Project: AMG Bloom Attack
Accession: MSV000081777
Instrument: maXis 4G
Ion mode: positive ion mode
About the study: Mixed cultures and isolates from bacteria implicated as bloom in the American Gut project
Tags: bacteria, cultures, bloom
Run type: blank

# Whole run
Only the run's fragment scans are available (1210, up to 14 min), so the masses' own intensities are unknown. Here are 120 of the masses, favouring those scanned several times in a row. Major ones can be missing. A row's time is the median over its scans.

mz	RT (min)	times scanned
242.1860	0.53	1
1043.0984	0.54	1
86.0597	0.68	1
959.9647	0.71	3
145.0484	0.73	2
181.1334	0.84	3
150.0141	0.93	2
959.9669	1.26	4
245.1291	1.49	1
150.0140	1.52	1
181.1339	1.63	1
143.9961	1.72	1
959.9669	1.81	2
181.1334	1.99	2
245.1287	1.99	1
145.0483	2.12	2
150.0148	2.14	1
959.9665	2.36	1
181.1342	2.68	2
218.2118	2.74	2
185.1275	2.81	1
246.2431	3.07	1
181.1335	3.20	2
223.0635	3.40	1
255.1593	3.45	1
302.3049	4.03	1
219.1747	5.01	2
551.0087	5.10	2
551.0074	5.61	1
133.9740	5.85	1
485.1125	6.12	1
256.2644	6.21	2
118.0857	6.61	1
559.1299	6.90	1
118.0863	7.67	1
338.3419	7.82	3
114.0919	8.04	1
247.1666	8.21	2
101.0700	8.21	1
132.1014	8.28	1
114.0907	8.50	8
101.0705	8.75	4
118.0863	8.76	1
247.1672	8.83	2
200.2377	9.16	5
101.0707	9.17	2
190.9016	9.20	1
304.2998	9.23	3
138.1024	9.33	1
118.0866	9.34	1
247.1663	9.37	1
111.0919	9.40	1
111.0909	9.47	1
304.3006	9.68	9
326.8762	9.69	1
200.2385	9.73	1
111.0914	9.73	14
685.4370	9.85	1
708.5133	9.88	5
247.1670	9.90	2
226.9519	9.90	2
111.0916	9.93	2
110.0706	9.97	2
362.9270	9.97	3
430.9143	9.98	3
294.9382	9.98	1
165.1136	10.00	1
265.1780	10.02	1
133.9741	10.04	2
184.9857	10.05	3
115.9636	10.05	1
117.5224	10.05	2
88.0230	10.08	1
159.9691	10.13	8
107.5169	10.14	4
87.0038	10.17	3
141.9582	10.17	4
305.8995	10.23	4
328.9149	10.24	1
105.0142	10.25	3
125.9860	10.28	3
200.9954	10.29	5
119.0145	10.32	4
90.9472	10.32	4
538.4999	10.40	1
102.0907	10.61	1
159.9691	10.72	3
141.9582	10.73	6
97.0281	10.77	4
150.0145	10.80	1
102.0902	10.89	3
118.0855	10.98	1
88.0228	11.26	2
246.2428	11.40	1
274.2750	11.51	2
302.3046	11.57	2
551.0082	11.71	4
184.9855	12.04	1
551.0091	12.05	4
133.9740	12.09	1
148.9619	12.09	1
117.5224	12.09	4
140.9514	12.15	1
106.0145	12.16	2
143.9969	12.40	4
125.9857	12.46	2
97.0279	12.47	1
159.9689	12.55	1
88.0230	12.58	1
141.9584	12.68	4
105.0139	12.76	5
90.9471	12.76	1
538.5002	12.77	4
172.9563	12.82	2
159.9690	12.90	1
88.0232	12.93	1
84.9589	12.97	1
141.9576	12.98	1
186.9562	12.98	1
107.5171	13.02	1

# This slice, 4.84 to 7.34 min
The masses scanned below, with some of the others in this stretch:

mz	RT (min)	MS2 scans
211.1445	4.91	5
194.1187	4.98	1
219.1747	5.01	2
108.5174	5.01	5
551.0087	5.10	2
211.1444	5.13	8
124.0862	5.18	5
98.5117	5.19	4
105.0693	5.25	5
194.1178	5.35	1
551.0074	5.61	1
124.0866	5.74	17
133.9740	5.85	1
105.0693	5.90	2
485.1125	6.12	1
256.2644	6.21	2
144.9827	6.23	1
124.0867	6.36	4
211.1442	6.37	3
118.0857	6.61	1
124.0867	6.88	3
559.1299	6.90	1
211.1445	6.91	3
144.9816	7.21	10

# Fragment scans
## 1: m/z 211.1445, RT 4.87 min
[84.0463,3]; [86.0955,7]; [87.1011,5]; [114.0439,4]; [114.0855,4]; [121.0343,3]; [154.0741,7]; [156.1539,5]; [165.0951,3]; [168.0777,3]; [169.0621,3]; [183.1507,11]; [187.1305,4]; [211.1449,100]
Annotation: Best ion formula, uncertain: C11H19N2O2+.

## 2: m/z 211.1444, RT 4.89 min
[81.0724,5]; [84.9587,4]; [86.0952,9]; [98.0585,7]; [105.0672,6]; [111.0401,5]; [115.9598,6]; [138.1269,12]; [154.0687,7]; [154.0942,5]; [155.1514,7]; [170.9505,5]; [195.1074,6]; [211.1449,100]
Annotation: Best ion formula, uncertain: C11H19N2O2+.

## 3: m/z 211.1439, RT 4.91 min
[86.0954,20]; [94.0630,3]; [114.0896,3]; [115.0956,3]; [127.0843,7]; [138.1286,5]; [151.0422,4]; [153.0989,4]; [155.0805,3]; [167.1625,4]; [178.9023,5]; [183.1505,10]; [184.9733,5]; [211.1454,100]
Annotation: C11H19N2O2+; most likely C11H18N2O2 as [M+H]+. No structure assigned.

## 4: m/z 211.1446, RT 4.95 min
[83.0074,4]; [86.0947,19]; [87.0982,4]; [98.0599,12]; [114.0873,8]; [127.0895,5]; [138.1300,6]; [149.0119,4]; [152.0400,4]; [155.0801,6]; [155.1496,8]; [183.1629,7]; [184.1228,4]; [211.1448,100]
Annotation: [M+H]+ of C11H18N2O2; a weak lead is Cyclo(proline-leucine), CC(C)CC1NC(=O)C2CCCN2C1=O or something close to it.

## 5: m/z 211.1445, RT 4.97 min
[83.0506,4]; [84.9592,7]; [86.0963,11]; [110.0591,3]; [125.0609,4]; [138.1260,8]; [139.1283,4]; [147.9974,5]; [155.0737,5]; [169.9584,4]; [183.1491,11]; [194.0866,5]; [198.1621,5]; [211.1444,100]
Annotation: C11H19N2O2+; most likely C11H18N2O2 as [M+H]+. No structure assigned.

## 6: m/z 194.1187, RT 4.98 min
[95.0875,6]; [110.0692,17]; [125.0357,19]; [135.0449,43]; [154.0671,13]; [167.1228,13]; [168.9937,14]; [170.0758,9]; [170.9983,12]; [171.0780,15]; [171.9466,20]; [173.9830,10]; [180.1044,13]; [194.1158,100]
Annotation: Best ion formula, uncertain: C11H16NO2+. This scan alone may not settle the call.

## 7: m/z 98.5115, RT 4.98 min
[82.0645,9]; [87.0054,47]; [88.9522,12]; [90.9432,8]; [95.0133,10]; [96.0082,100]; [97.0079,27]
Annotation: Formula: undetermined. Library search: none.

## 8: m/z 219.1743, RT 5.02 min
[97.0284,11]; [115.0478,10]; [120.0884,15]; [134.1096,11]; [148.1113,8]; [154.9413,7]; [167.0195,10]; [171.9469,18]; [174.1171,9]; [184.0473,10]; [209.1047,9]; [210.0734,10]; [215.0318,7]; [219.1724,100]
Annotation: Best ion formula, uncertain: C15H23O+. This scan alone may not settle the call.

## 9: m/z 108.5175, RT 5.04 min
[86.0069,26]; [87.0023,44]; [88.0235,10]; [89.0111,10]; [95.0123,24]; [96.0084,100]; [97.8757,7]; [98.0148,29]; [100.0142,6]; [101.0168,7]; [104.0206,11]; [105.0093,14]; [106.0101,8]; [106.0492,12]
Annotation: Formula: undetermined. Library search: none.

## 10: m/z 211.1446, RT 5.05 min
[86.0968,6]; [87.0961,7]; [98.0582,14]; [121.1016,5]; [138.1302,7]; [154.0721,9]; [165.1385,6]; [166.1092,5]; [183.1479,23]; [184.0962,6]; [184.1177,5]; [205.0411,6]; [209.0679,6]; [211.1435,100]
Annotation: C11H19N2O2+; most likely C11H18N2O2 as [M+H]+. No structure assigned.

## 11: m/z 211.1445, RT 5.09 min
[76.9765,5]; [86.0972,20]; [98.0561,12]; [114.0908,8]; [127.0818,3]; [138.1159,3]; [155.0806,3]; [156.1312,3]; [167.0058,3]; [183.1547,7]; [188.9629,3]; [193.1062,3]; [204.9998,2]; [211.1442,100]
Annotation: Best ion formula, uncertain: C11H19N2O2+.

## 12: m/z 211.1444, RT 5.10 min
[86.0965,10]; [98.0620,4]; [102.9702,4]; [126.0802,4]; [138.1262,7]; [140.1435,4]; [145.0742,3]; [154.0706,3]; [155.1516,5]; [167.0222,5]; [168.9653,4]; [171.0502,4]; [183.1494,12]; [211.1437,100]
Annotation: [M+H]+ of C11H18N2O2; a weak lead is Cyclo(proline-leucine), CC(C)CC1NC(=O)C2CCCN2C1=O or something close to it.

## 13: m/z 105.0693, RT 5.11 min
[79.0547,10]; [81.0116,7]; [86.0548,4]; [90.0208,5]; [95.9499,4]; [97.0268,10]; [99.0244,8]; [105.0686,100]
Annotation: Ion formula C8H9+; adduct and structure open. This scan alone may not settle the call.

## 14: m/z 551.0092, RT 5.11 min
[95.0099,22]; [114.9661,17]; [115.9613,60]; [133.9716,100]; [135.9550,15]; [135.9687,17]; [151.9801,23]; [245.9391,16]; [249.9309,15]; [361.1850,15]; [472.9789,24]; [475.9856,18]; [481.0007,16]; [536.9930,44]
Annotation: Formula: undetermined. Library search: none.

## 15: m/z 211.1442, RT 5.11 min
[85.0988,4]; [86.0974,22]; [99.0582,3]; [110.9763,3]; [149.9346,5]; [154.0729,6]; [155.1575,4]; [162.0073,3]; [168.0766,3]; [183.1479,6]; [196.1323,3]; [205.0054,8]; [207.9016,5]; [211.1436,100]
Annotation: C11H19N2O2+; most likely C11H18N2O2 as [M+H]+. No structure assigned.

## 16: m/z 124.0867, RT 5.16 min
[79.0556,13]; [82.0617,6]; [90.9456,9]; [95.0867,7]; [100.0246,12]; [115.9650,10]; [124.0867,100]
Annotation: Best ion formula, uncertain: C6H10N3+.

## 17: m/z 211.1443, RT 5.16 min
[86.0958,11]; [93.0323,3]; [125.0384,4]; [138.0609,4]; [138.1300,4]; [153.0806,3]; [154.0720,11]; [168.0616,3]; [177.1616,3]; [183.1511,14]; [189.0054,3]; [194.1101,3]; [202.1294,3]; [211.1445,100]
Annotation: Best ion formula, uncertain: C11H19N2O2+.

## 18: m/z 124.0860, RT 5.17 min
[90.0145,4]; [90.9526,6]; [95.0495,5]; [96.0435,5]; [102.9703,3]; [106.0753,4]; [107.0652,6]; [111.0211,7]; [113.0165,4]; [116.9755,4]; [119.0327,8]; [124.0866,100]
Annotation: Best ion formula, uncertain: C6H10N3+. This scan alone may not settle the call.

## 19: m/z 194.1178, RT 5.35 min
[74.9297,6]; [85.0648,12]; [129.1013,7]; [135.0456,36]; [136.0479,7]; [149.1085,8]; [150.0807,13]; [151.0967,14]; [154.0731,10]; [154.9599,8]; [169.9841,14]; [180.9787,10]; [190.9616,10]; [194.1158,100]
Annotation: Best ion formula, uncertain: C11H16NO2+. This ion alone may not settle the call.

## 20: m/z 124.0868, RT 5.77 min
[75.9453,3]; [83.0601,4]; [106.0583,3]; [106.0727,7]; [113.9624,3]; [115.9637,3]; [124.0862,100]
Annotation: Ion formula C6H10N3+; adduct and structure open. This scan alone may not settle the call.

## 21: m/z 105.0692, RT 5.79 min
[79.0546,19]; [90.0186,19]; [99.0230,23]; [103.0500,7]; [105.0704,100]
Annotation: Best ion formula, uncertain: C8H9+.

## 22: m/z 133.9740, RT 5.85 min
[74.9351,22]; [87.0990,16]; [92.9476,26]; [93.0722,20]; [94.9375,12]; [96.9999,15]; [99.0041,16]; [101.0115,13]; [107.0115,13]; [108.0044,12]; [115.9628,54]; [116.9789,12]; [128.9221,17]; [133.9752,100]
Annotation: Precursor loses H2O to 115.9628. Formula: undetermined. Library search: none.

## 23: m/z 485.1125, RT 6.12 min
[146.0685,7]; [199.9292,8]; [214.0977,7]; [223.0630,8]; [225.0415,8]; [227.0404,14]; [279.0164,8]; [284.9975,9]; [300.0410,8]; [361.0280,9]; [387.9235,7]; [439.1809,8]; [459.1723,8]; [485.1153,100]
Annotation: Best ion formula, uncertain: C23H21F3N2NaO3S+. This ion alone may not settle the call. Confidence 0.88.

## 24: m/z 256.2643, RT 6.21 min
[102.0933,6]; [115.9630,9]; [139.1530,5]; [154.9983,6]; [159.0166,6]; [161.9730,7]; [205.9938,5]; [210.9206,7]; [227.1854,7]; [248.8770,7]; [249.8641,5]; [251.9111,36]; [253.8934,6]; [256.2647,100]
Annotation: Best ion formula, uncertain: C16H34NO+. This scan alone may not settle the call.

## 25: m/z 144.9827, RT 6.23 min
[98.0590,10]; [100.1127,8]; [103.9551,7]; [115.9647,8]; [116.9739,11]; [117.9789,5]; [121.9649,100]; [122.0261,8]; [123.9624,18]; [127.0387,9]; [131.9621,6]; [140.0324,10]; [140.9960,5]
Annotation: Reads as inorganic or metal-containing ion. Confidence 0.80.

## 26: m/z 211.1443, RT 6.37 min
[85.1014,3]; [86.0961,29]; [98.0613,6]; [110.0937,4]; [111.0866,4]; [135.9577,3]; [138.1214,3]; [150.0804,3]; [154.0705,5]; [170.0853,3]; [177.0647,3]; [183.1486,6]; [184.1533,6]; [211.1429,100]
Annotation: C11H19N2O2+; most likely C11H18N2O2 as [M+H]+. No structure assigned. Confidence 0.80.
Annotated peaks:
  m/z 85.1014 C6H13+
  m/z 86.0961 C5H12N+
  m/z 98.0613 C5H8NO+
  m/z 183.1486 C10H19N2O+ (loss of CO)
  m/z 211.1429 C11H19N2O2+ precursor

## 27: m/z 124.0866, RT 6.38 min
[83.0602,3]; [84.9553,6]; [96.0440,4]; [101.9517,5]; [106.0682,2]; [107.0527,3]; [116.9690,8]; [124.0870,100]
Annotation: Best ion formula, uncertain: C6H10N3+. This scan alone may not settle the call.

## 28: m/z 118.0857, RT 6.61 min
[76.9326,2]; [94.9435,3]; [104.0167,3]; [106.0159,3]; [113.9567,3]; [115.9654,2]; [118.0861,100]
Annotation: Best ion formula, uncertain: C5H12NO2+.

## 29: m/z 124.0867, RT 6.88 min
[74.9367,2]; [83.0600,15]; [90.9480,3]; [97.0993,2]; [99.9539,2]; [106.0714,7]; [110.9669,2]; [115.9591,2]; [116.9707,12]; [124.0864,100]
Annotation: Ion formula C6H10N3+; adduct and structure open. This scan alone may not settle the call.

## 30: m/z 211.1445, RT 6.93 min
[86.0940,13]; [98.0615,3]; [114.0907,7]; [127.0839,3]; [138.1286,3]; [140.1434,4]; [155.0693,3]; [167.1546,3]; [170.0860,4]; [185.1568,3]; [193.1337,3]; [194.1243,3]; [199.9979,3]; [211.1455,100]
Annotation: C11H19N2O2+; most likely C11H18N2O2 as [M+H]+. No structure assigned.

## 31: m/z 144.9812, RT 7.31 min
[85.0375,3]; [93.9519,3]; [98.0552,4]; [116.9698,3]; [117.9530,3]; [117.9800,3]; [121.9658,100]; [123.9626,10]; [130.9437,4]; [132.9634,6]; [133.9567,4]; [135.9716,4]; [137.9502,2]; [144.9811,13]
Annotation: Best ion formula, uncertain: C2H7ClO3P+. This scan alone may not settle the call. Much of the strong signal is not assigned to this ion.

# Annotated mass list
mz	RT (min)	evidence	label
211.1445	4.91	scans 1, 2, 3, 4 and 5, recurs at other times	tentatively Cyclo(proline-leucine) or an isomer, C11H18N2O2 [M+H]+ (perhaps background, or a peak's tail)
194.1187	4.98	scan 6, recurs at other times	tentatively C11H16NO2+ (perhaps background, or a peak's tail)
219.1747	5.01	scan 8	tentatively C15H23O+
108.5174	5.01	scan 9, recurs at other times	unassigned (perhaps background, or a peak's tail)
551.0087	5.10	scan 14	unassigned
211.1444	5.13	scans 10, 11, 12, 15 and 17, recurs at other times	tentatively Cyclo(proline-leucine) or an isomer, C11H18N2O2 [M+H]+ (perhaps background, or a peak's tail)
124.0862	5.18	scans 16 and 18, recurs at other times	tentatively C6H10N3+ (perhaps background, or a peak's tail)
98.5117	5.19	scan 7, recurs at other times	unassigned (perhaps background, or a peak's tail)
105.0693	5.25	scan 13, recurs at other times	probably C8H9+ (perhaps background, or a peak's tail)
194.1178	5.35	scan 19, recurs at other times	tentatively C11H16NO2+ (perhaps background, or a peak's tail)
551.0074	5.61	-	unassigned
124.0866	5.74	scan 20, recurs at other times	probably C6H10N3+ (perhaps background, or a peak's tail)
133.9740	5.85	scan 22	unassigned
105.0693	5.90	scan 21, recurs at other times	tentatively C8H9+ (perhaps background, or a peak's tail)
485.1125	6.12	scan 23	tentatively C23H21F3N2NaO3S+
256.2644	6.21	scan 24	tentatively C16H34NO+
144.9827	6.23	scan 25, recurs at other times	probably an inorganic or metal-containing ion (perhaps background, or a peak's tail)
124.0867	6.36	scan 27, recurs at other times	tentatively C6H10N3+ (perhaps background, or a peak's tail)
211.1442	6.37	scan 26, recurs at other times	probably C11H18N2O2 [M+H]+ (perhaps background, or a peak's tail)
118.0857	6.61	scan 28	tentatively C5H12NO2+
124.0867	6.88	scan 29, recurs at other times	probably C6H10N3+ (perhaps background, or a peak's tail)
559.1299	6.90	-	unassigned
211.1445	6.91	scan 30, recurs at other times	probably C11H18N2O2 [M+H]+ (perhaps background, or a peak's tail)
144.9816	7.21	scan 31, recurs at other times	tentatively C2H7ClO3P+ (the spectrum may be mixed) (perhaps background, or a peak's tail)